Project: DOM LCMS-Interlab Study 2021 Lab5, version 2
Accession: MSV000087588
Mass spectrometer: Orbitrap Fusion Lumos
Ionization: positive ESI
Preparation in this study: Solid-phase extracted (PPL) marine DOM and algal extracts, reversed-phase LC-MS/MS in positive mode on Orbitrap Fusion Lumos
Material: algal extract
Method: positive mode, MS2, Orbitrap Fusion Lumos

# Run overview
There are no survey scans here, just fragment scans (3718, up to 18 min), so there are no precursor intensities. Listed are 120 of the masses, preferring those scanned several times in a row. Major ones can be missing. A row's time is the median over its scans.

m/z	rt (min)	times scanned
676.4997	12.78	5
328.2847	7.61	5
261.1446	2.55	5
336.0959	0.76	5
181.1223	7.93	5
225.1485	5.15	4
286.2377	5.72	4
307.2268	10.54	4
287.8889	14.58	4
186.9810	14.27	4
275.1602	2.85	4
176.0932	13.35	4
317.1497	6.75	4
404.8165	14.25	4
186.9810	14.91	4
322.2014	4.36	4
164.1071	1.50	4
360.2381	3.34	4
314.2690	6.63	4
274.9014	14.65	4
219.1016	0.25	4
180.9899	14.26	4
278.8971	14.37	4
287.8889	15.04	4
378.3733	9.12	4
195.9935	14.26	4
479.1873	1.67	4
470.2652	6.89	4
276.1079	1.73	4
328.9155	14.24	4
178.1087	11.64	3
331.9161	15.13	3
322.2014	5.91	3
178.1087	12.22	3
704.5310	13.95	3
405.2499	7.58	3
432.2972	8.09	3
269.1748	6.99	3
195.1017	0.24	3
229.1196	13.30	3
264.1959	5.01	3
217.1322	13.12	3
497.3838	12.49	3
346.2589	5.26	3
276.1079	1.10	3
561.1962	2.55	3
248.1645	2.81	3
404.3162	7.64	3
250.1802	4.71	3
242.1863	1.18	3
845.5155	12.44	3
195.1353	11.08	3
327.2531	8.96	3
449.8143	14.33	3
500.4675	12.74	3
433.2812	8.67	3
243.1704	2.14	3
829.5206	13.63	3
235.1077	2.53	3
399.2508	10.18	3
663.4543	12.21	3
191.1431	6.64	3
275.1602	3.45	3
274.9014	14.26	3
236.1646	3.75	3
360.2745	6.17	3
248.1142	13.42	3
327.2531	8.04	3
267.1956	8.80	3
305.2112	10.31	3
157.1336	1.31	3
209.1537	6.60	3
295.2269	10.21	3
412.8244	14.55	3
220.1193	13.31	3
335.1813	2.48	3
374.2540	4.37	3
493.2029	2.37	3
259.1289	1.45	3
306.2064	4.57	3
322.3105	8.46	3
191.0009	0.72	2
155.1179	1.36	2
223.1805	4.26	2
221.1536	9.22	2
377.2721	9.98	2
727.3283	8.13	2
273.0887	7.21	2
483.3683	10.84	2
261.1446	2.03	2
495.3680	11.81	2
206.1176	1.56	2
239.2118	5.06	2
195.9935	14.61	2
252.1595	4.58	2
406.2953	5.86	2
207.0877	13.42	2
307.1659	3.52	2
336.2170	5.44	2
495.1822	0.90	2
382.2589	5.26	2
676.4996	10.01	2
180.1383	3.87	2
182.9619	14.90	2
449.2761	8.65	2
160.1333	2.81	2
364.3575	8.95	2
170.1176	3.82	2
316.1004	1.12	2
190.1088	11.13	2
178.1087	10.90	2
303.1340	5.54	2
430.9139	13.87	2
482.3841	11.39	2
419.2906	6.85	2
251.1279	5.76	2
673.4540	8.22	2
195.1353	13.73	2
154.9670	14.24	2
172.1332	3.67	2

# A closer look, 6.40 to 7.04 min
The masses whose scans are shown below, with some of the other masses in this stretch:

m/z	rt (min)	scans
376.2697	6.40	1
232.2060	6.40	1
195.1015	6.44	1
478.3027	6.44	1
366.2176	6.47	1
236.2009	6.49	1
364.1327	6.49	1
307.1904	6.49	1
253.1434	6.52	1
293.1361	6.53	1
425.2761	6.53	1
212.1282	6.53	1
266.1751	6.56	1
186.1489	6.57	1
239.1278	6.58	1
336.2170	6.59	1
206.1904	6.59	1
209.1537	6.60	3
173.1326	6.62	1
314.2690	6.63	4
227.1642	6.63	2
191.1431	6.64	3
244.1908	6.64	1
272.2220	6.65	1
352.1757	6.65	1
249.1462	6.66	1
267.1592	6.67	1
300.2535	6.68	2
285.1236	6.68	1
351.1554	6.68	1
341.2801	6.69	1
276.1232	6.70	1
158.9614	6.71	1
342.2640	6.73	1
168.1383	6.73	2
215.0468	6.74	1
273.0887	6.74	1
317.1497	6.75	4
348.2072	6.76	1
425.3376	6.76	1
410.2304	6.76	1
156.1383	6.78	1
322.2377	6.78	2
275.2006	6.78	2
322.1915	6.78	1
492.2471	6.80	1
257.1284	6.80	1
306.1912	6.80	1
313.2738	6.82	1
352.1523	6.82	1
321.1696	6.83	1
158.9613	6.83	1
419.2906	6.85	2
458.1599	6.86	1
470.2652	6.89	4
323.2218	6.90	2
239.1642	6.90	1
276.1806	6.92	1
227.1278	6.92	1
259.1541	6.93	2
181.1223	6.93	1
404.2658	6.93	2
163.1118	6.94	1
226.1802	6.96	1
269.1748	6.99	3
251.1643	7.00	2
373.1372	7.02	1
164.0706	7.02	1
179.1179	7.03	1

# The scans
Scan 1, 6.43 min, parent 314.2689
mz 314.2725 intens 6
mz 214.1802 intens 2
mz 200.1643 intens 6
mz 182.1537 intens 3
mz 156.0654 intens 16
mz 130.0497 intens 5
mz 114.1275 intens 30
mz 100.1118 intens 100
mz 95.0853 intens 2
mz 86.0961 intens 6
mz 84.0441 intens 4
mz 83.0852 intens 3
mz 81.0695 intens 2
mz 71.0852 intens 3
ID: The ion is C18H36NO3+.
Peaks:
m/z 84.0441 C4H6NO+
m/z 86.0961 C5H12N+
m/z 100.1118 C6H14N+
m/z 114.1275 C7H16N+
m/z 130.0497 C5H8NO3+
m/z 200.1643 C11H22NO2+

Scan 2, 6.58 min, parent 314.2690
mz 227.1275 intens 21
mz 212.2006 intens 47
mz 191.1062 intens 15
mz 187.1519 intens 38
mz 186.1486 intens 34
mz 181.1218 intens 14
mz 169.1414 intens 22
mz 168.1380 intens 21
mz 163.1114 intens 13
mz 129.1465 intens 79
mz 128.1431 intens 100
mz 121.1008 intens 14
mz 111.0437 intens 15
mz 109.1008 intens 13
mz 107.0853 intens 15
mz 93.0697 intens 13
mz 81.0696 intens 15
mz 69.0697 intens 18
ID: Ion formula probably C18H36NO3+.
Peaks:
m/z 69.0697 C5H9+
m/z 81.0696 C6H9+
m/z 93.0697 C7H9+
m/z 107.0853 C8H11+
m/z 109.1008 C8H13+
m/z 111.0437 C6H7O2+
m/z 121.1008 C9H13+
m/z 128.1431 C8H18N+
m/z 163.1114 C11H15O+
m/z 168.1380 C10H18NO+
m/z 186.1486 C10H20NO2+
m/z 212.2006 C13H26NO+

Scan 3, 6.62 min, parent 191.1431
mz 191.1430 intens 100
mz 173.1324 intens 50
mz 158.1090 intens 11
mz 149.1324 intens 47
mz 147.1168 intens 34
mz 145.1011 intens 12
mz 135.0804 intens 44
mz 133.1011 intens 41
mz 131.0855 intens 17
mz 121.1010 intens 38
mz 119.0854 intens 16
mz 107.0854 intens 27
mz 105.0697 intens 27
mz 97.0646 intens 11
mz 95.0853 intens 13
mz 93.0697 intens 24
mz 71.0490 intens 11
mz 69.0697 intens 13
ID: The ion is C13H19O+.
Peaks:
m/z 69.0697 C5H9+
m/z 71.0490 C4H7O+
m/z 93.0697 C7H9+ (loss of C6H10O)
m/z 95.0853 C7H11+ (loss of C6H8O)
m/z 97.0646 C6H9O+ (loss of C7H10)
m/z 105.0697 C8H9+ (loss of C5H10O)
m/z 107.0854 C8H11+ (loss of C5H8O)
m/z 119.0854 C9H11+ (loss of C4H8O)
m/z 121.1010 C9H13+ (loss of C4H6O)
m/z 131.0855 C10H11+ (loss of C3H8O)
m/z 133.1011 C10H13+ (loss of C3H6O)
m/z 135.0804 C9H11O+ (loss of C4H8)
m/z 145.1011 C11H13+ (loss of C2H6O)
m/z 147.1168 C11H15+ (loss of C2H4O)
m/z 149.1324 C11H17+ (loss of C2H2O)
m/z 158.1090 C12H14+•
m/z 173.1324 C13H17+ (loss of H2O)
m/z 191.1430 C13H19O+ precursor

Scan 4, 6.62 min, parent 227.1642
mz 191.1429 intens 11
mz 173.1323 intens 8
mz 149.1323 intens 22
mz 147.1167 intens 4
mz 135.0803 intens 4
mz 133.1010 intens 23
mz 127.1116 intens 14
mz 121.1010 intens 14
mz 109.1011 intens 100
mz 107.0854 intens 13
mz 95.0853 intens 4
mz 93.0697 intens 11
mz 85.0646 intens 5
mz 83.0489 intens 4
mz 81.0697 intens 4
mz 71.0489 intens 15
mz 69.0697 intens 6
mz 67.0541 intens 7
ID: The ion is C13H23O3+.
Peaks:
m/z 67.0541 C5H7+
m/z 69.0697 C5H9+
m/z 71.0489 C4H7O+
m/z 85.0646 C5H9O+
m/z 93.0697 C7H9+
m/z 107.0854 C8H11+
m/z 109.1011 C8H13+
m/z 121.1010 C9H13+
m/z 127.1116 C8H15O+
m/z 133.1010 C10H13+
m/z 149.1323 C11H17+ (loss of C2H6O3)
m/z 173.1323 C13H17+ (loss of 3 H2O)
m/z 191.1429 C13H19O+ (loss of 2 H2O)

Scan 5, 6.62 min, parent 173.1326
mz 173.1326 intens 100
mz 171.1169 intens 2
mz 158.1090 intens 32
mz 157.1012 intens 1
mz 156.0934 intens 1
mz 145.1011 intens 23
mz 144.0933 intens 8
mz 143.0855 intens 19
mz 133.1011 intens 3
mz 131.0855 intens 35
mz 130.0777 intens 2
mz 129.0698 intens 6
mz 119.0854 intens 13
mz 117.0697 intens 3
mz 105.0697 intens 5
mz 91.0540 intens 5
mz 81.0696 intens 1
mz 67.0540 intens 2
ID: The ion is C13H17+.
Peaks:
m/z 67.0540 C5H7+
m/z 91.0540 C7H7+ (loss of C6H10)
m/z 105.0697 C8H9+ (loss of C5H8)
m/z 117.0697 C9H9+ (loss of C4H8)
m/z 119.0854 C9H11+ (loss of C4H6)
m/z 129.0698 C10H9+ (loss of C3H8)
m/z 131.0855 C10H11+ (loss of C3H6)
m/z 133.1011 C10H13+ (loss of C3H4)
m/z 143.0855 C11H11+ (loss of C2H6)
m/z 144.0933 C11H12+•
m/z 145.1011 C11H13+ (loss of C2H4)
m/z 158.1090 C12H14+•
m/z 173.1326 C13H17+ precursor

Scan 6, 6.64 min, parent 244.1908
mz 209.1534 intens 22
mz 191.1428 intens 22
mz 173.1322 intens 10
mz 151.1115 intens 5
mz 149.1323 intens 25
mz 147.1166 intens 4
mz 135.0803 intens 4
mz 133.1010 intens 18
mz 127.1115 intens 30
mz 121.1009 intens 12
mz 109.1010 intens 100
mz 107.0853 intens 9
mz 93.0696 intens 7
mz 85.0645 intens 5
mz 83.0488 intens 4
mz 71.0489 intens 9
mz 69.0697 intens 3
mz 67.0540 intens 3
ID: The ion is C13H26NO3+.
Peaks:
m/z 71.0489 C4H7O+
m/z 83.0488 C5H7O+
m/z 85.0645 C5H9O+
m/z 93.0696 C7H9+
m/z 107.0853 C8H11+
m/z 109.1010 C8H13+
m/z 121.1009 C9H13+
m/z 127.1115 C8H15O+
m/z 133.1010 C10H13+
m/z 149.1323 C11H17+
m/z 151.1115 C10H15O+
m/z 173.1322 C13H17+
m/z 191.1428 C13H19O+ (loss of 2 H2O + NH3)
m/z 209.1534 C13H21O2+ (loss of H2O + NH3)

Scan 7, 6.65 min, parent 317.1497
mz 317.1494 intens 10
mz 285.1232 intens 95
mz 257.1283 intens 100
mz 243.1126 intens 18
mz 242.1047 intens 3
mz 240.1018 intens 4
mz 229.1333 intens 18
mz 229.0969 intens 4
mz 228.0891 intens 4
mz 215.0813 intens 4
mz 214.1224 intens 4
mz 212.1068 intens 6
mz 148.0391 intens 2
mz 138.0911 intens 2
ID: C17H21N2O4+; most likely C17H20N2O4 as [M+H]+. No structure assigned.
Peaks:
m/z 212.1068 C14H14NO+
m/z 215.0813 C12H11N2O2+
m/z 229.1333 C14H17N2O+ (loss of C3H4O3)
m/z 240.1018 C15H14NO2+ (loss of C2H7NO2)
m/z 243.1126 C14H15N2O2+ (loss of C3H6O2)
m/z 257.1283 C15H17N2O2+ (loss of C2H4O2)
m/z 285.1232 C16H17N2O3+ (loss of CH4O)
m/z 317.1494 C17H21N2O4+ precursor

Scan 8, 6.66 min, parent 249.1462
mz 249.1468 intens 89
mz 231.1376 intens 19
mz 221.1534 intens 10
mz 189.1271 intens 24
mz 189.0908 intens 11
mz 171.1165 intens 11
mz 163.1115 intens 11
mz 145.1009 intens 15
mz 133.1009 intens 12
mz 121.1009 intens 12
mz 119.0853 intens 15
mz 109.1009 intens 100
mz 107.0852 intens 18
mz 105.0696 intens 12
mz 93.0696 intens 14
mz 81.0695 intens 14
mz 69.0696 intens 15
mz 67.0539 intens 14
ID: C13H22NaO3+; most likely C13H22O3 as [M+Na]+. No structure assigned. Another ion of the same compound would help confirm this.
Peaks:
m/z 67.0539 C5H7+
m/z 69.0696 C5H9+
m/z 81.0695 C6H9+
m/z 93.0696 C7H9+
m/z 105.0696 C8H9+
m/z 107.0852 C8H11+
m/z 109.1009 C8H13+
m/z 119.0853 C9H11+
m/z 121.1009 C9H13+
m/z 133.1009 C10H13+
m/z 145.1009 C11H13+
m/z 163.1115 C11H15O+
m/z 171.1165 C13H15+
m/z 189.1271 C13H17O+
m/z 249.1468 C13H22NaO3+ precursor

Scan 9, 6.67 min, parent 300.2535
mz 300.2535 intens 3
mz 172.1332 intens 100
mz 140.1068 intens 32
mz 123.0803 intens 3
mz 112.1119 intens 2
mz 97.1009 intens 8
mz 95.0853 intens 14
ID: The ion is C17H34NO3+.
Peaks:
m/z 95.0853 C7H11+
m/z 97.1009 C7H13+
m/z 140.1068 C8H14NO+
m/z 172.1332 C9H18NO2+
m/z 300.2535 C17H34NO3+ precursor

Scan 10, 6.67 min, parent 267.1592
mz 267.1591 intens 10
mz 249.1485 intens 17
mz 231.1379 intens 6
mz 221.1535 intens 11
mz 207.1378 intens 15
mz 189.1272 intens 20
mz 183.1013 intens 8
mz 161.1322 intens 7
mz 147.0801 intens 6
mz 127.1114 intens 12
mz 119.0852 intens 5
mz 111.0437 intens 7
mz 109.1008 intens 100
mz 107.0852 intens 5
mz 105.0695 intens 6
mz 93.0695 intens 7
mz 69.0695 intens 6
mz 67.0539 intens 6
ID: The ion is C15H23O4+.
Peaks:
m/z 67.0539 C5H7+
m/z 69.0695 C5H9+
m/z 93.0695 C7H9+
m/z 105.0695 C8H9+
m/z 107.0852 C8H11+
m/z 109.1008 C8H13+
m/z 111.0437 C6H7O2+
m/z 119.0852 C9H11+
m/z 127.1114 C8H15O+
m/z 147.0801 C10H11O+
m/z 161.1322 C12H17+
m/z 183.1013 C10H15O3+ (loss of C5H8O)
m/z 189.1272 C13H17O+ (loss of C2H6O3)
m/z 207.1378 C13H19O2+ (loss of C2H4O2)
m/z 221.1535 C14H21O2+ (loss of CH2O2)
m/z 231.1379 C15H19O2+ (loss of 2 H2O)
m/z 249.1485 C15H21O3+ (loss of H2O)
m/z 267.1591 C15H23O4+ precursor

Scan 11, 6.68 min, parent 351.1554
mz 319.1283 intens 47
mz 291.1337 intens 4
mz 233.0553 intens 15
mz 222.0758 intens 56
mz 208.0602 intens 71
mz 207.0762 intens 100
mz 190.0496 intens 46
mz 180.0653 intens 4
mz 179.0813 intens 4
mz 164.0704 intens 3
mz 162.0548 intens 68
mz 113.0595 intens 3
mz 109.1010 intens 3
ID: Ion formula probably C17H23N2O6+.
Peaks:
m/z 162.0548 C9H8NO2+
m/z 190.0496 C10H8NO3+
m/z 207.0762 C10H11N2O3+
m/z 208.0602 C10H10NO4+
m/z 222.0758 C11H12NO4+
m/z 233.0553 C11H9N2O4+
m/z 319.1283 C16H19N2O5+ (loss of CH4O)

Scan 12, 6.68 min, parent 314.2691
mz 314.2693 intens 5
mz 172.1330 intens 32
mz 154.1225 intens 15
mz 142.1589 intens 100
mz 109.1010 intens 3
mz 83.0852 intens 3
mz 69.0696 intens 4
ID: The ion is C18H36NO3+.
Peaks:
m/z 69.0696 C5H9+
m/z 142.1589 C9H20N+
m/z 154.1225 C9H16NO+
m/z 172.1330 C9H18NO2+
m/z 314.2693 C18H36NO3+ precursor

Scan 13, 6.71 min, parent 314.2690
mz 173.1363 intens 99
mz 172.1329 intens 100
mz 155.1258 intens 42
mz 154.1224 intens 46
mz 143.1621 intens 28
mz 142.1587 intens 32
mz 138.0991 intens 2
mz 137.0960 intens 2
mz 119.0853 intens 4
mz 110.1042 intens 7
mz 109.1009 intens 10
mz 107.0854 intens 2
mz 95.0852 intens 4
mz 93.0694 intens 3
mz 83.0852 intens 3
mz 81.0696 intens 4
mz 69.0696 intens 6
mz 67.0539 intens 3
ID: The ion is C18H36NO3+.
Peaks:
m/z 69.0696 C5H9+
m/z 95.0852 C7H11+
m/z 109.1009 C8H13+
m/z 142.1587 C9H20N+
m/z 154.1224 C9H16NO+
m/z 172.1329 C9H18NO2+

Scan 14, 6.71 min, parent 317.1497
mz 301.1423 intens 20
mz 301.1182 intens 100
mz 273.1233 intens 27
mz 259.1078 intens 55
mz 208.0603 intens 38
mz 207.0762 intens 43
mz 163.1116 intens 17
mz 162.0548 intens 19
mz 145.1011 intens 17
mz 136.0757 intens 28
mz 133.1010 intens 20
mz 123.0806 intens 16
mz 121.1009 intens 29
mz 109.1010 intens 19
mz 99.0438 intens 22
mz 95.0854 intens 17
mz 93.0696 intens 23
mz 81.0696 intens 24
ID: C17H21N2O4+; most likely C17H20N2O4 as [M+H]+. No structure assigned. A better scan would help confirm this.
Peaks:
m/z 81.0696 C6H9+
m/z 93.0696 C7H9+
m/z 95.0854 C7H11+
m/z 99.0438 C5H7O2+
m/z 109.1010 C8H13+
m/z 121.1009 C9H13+
m/z 123.0806 C8H11O+
m/z 133.1010 C10H13+
m/z 136.0757 C8H10NO+
m/z 145.1011 C11H13+
m/z 162.0548 C9H8NO2+
m/z 163.1116 C11H15O+
m/z 207.0762 C10H11N2O3+
m/z 208.0603 C10H10NO4+
m/z 259.1078 C14H15N2O3+ (loss of C3H6O)
m/z 273.1233 C15H17N2O3+ (loss of C2H4O)
m/z 301.1182 C16H17N2O4+ (loss of CH4)

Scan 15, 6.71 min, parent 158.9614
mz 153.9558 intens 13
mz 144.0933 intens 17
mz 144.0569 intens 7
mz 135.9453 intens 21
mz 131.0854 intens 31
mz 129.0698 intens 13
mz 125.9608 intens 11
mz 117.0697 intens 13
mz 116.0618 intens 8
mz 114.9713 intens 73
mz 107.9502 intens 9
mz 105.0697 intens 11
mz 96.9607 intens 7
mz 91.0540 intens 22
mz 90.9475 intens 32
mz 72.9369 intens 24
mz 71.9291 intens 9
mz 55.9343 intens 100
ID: Likely salt cluster ion.

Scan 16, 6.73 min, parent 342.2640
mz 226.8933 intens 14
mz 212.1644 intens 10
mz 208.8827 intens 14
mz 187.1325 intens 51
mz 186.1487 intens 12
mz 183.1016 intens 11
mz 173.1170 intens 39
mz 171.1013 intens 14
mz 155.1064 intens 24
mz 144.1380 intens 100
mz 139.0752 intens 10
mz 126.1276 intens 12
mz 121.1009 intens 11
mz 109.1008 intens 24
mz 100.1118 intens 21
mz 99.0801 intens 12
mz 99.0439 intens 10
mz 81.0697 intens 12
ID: Ion formula probably C19H36NO4+.
Peaks:
m/z 81.0697 C6H9+
m/z 99.0439 C5H7O2+
m/z 99.0801 C6H11O+
m/z 100.1118 C6H14N+
m/z 109.1008 C8H13+
m/z 121.1009 C9H13+
m/z 126.1276 C8H16N+
m/z 139.0752 C8H11O2+
m/z 144.1380 C8H18NO+
m/z 155.1064 C9H15O2+
m/z 171.1013 C9H15O3+
m/z 173.1170 C9H17O3+
m/z 183.1016 C10H15O3+
m/z 186.1487 C10H20NO2+
m/z 187.1325 C10H19O3+
m/z 212.1644 C12H22NO2+

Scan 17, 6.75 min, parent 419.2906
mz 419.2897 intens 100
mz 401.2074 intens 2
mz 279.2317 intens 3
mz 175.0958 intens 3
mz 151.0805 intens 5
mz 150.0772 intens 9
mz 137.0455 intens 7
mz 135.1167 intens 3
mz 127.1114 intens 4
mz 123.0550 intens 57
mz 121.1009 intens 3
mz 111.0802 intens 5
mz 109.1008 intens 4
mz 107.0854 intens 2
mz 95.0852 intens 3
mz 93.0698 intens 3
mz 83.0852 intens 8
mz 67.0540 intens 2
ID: Ion formula probably C24H39N2O4+.
Peaks:
m/z 83.0852 C6H11+
m/z 93.0698 C7H9+
m/z 95.0852 C7H11+
m/z 109.1008 C8H13+
m/z 111.0802 C7H11O+
m/z 121.1009 C9H13+
m/z 123.0550 C6H7N2O+
m/z 127.1114 C8H15O+
m/z 135.1167 C10H15+
m/z 175.0958 C8H15O4+
m/z 279.2317 C18H31O2+
m/z 419.2897 C24H39N2O4+ precursor

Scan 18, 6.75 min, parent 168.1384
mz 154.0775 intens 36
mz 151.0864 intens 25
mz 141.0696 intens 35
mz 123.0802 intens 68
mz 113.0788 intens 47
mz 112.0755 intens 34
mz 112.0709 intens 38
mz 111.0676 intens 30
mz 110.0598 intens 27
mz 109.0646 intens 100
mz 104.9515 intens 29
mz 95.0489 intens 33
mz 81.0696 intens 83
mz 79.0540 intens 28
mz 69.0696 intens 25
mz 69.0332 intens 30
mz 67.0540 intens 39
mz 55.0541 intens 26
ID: C10H18NO+; most likely C10H17NO as [M+H]+. No structure assigned.
Peaks:
m/z 55.0541 C4H7+
m/z 67.0540 C5H7+
m/z 69.0332 C4H5O+ (loss of C6H13N)
m/z 69.0696 C5H9+ (loss of C5H9NO)
m/z 79.0540 C6H7+ (loss of C4H11NO)
m/z 81.0696 C6H9+ (loss of C4H9NO)
m/z 95.0489 C6H7O+ (loss of C4H11N)
m/z 109.0646 C7H9O+ (loss of C3H9N)
m/z 110.0598 C6H8NO+ (loss of C4H10)
m/z 112.0755 C6H10NO+ (loss of C4H8)
m/z 123.0802 C8H11O+ (loss of C2H7N)

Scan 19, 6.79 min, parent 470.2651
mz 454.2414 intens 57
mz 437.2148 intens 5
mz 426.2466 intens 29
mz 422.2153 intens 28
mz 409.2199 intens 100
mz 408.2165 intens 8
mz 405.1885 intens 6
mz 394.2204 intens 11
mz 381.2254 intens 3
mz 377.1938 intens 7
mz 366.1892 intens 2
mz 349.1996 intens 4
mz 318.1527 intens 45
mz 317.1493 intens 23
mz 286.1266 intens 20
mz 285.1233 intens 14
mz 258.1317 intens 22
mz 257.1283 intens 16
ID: The ion is C26H36N3O5+. A better scan would help confirm this. Much of the strong signal is not assigned to this ion.

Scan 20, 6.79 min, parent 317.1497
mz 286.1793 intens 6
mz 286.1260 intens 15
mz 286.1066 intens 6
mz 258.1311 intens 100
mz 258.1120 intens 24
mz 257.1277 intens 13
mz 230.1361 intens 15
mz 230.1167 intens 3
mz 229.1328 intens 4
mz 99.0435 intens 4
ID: Ion formula probably C17H21N2O4+. Much of the strong signal is not assigned to this ion.

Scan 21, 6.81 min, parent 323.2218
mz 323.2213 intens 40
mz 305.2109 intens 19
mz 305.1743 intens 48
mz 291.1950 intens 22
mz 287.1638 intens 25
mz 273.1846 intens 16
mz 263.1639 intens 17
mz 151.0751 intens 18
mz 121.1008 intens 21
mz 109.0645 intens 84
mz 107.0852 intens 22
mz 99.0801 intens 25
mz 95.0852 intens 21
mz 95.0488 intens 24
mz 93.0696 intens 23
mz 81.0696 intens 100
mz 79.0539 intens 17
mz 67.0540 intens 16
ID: The ion is C19H31O4+.
Peaks:
m/z 67.0540 C5H7+
m/z 79.0539 C6H7+
m/z 81.0696 C6H9+
m/z 93.0696 C7H9+
m/z 95.0488 C6H7O+
m/z 95.0852 C7H11+
m/z 99.0801 C6H11O+
m/z 107.0852 C8H11+
m/z 109.0645 C7H9O+
m/z 121.1008 C9H13+
m/z 151.0751 C9H11O2+
m/z 263.1639 C16H23O3+ (loss of C3H8O)
m/z 273.1846 C18H25O2+
m/z 291.1950 C18H27O3+ (loss of CH4O)
m/z 305.2109 C19H29O3+ (loss of H2O)
m/z 323.2213 C19H31O4+ precursor

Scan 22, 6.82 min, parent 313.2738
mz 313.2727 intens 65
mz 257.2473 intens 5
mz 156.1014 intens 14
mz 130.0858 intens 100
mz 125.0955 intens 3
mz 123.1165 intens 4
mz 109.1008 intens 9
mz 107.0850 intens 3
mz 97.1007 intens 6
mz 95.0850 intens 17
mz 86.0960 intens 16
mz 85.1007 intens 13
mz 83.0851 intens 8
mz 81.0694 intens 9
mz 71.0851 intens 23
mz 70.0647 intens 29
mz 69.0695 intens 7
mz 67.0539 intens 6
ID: Small ions: 109.1008 C8H13+, 97.1007 C7H13+, 95.0850 C7H11+, 86.0960 C5H12N+, 85.1007 C6H13+, 83.0851 C6H11+, 81.0694 C6H9+, 71.0851 C5H11+, 70.0647 C4H8N+, 69.0695 C5H9+, 67.0539 C5H7+.

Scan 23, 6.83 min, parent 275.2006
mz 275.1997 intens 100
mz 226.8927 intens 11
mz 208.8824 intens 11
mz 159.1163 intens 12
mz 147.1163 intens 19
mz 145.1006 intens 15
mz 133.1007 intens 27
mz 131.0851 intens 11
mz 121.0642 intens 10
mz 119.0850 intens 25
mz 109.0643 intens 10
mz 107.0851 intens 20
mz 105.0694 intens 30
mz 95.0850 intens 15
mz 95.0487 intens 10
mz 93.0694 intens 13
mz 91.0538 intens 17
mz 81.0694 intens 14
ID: The ion is C18H27O2+. Class: Fatty Acyls.
Peaks:
m/z 81.0694 C6H9+
m/z 91.0538 C7H7+
m/z 93.0694 C7H9+
m/z 95.0487 C6H7O+
m/z 95.0850 C7H11+
m/z 105.0694 C8H9+
m/z 107.0851 C8H11+
m/z 109.0643 C7H9O+
m/z 119.0850 C9H11+
m/z 121.0642 C8H9O+
m/z 131.0851 C10H11+
m/z 133.1007 C10H13+
m/z 145.1006 C11H13+
m/z 147.1163 C11H15+
m/z 159.1163 C12H15+
m/z 275.1997 C18H27O2+ precursor

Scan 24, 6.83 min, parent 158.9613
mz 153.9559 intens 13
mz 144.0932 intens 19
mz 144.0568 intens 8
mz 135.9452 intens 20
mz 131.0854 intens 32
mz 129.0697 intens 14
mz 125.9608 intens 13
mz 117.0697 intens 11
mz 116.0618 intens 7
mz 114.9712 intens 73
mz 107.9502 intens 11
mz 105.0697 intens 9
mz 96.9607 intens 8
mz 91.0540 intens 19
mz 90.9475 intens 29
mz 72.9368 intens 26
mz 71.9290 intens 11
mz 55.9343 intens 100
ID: Likely salt cluster ion.

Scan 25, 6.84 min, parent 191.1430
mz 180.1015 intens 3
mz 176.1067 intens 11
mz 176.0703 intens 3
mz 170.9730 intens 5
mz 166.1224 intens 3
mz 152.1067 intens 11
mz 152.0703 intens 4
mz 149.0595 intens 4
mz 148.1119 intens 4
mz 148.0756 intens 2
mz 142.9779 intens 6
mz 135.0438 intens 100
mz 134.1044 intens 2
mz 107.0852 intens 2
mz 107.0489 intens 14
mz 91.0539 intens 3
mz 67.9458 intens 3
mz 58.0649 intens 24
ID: The ion is C13H19O+. A better scan would help confirm this. Much of the strong signal is not assigned to this ion.

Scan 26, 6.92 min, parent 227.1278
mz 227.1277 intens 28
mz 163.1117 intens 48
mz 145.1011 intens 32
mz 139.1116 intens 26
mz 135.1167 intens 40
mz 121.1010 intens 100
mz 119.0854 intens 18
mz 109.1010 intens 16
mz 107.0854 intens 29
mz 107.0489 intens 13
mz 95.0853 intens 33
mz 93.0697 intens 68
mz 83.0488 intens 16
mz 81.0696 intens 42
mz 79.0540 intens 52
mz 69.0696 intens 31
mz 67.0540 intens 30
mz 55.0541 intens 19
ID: The ion is C12H19O4+.
Peaks:
m/z 55.0541 C4H7+
m/z 67.0540 C5H7+
m/z 69.0696 C5H9+
m/z 79.0540 C6H7+
m/z 81.0696 C6H9+
m/z 83.0488 C5H7O+
m/z 93.0697 C7H9+
m/z 95.0853 C7H11+
m/z 107.0489 C7H7O+
m/z 107.0854 C8H11+
m/z 109.1010 C8H13+
m/z 119.0854 C9H11+
m/z 121.1010 C9H13+
m/z 135.1167 C10H15+ (loss of C2H4O4)
m/z 139.1116 C9H15O+ (loss of C3H4O3)
m/z 145.1011 C11H13+
m/z 163.1117 C11H15O+ (loss of CH2O2 + H2O)
m/z 227.1277 C12H19O4+ precursor

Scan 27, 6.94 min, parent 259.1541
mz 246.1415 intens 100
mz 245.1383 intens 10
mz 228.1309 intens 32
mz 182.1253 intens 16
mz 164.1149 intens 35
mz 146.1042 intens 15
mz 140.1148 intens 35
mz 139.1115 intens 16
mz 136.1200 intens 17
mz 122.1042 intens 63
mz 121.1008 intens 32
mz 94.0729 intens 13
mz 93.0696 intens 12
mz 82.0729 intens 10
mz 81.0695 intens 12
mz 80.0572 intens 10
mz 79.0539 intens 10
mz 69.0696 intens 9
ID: The ion is C13H23O5+. A better scan would help confirm this. Much of the strong signal is not assigned to this ion.

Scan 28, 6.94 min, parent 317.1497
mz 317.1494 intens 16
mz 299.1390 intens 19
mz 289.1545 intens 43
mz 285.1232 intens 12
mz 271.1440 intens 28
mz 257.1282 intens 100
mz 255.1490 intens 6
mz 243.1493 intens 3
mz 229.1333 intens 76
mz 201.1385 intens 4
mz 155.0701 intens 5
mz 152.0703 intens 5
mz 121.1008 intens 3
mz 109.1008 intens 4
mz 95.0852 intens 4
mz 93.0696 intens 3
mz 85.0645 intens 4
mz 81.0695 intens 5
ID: The ion is C17H21N2O4+.
Peaks:
m/z 81.0695 C6H9+
m/z 85.0645 C5H9O+
m/z 95.0852 C7H11+
m/z 152.0703 C8H10NO2+
m/z 155.0701 C8H11O3+
m/z 229.1333 C14H17N2O+ (loss of C3H4O3)
m/z 255.1490 C16H19N2O+ (loss of CH2O3)
m/z 257.1282 C15H17N2O2+ (loss of C2H4O2)
m/z 271.1440 C16H19N2O2+ (loss of CH2O2)
m/z 285.1232 C16H17N2O3+ (loss of CH4O)
m/z 289.1545 C16H21N2O3+ (loss of CO)
m/z 299.1390 C17H19N2O3+ (loss of H2O)
m/z 317.1494 C17H21N2O4+ precursor

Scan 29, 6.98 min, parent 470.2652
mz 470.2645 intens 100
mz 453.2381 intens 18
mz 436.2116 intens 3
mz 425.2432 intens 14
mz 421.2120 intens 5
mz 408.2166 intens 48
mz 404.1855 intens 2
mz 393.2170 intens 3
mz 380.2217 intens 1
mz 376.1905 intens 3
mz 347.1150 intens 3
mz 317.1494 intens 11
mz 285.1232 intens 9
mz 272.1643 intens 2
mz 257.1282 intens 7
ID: The ion is C26H36N3O5+.
Peaks:
m/z 257.1282 C15H17N2O2+
m/z 285.1232 C16H17N2O3+
m/z 317.1494 C17H21N2O4+
m/z 376.1905 C24H26NO3+
m/z 393.2170 C24H29N2O3+ (loss of C2H7NO2)
m/z 408.2166 C25H30NO4+ (loss of CH6N2O)
m/z 421.2120 C25H29N2O4+
m/z 425.2432 C25H33N2O4+ (loss of CH3NO)
m/z 453.2381 C26H33N2O5+ (loss of NH3)
m/z 470.2645 C26H36N3O5+ precursor

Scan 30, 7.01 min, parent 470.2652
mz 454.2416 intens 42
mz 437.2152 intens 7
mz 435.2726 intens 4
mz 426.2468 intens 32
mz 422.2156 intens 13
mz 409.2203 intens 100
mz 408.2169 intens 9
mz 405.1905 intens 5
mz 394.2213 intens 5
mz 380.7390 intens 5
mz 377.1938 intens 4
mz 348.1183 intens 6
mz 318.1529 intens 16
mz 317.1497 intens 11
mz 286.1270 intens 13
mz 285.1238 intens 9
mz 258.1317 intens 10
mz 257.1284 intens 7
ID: The ion is C26H36N3O5+. A better scan would help confirm this. Much of the strong signal is not assigned to this ion.

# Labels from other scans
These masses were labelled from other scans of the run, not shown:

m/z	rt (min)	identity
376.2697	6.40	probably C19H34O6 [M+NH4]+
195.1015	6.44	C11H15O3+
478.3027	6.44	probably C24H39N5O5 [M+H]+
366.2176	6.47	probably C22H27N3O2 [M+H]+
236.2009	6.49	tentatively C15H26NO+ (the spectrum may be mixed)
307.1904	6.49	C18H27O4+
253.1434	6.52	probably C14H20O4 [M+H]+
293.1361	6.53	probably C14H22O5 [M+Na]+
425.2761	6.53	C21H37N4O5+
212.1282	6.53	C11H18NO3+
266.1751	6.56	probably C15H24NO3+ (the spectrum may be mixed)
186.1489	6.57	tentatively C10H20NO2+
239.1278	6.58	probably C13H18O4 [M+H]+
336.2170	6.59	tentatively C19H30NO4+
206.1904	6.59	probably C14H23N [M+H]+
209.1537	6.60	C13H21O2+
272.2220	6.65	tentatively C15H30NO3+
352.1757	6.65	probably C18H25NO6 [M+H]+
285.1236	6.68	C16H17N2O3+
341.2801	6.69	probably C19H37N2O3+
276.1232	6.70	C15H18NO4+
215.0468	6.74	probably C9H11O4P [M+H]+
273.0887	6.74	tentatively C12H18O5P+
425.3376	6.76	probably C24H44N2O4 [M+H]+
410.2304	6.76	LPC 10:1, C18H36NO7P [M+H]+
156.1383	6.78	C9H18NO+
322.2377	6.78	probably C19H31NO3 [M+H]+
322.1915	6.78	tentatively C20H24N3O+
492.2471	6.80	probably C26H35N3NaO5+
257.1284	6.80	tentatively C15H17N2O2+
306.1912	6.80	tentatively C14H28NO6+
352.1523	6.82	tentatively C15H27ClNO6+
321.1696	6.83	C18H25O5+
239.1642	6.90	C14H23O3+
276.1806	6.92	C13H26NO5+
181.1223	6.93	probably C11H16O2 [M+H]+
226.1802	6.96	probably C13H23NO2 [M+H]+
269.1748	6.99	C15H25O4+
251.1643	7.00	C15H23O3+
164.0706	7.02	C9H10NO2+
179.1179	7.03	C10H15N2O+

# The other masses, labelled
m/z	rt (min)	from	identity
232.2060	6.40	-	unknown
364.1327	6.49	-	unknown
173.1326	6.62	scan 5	C13H17+
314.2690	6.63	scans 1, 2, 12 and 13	C18H36NO3+
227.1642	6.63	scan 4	C13H23O3+
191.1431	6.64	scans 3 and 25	C13H19O+
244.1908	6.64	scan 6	C13H26NO3+
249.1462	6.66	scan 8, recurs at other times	probably C13H22O3 [M+Na]+ (perhaps background, or a peak's tail)
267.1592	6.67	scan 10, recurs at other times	C15H23O4+ (perhaps background, or a peak's tail)
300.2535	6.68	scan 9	C17H34NO3+
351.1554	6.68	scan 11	tentatively C17H23N2O6+
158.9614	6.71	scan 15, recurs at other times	probably a salt cluster ion (perhaps background, or a peak's tail)
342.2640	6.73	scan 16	tentatively C19H36NO4+
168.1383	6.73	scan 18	probably C10H17NO [M+H]+
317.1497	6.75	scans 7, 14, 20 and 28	probably C17H20N2O4 [M+H]+
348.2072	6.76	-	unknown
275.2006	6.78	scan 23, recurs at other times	C18H27O2+ (perhaps background, or a peak's tail)
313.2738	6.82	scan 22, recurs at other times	unknown (perhaps background, or a peak's tail)
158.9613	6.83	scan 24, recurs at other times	probably a salt cluster ion (perhaps background, or a peak's tail)
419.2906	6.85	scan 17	tentatively C24H39N2O4+
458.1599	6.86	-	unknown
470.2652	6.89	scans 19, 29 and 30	probably C26H36N3O5+ (the spectrum may be mixed)
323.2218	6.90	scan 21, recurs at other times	C19H31O4+ (perhaps background, or a peak's tail)
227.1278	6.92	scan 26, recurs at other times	C12H19O4+ (perhaps background, or a peak's tail)
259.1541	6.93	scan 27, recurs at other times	probably C13H23O5+ (the spectrum may be mixed) (perhaps background, or a peak's tail)
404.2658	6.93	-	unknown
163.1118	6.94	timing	probably [M+H-H2O]+ of the molecule that gives 181.1223 (C11H16O2)
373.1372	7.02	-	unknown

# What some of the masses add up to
- At 6.93 min, 2 masses probably come from one molecule, C11H16O2: 181.1223 [M+H]+ and 163.1118 [M+H-H2O]+.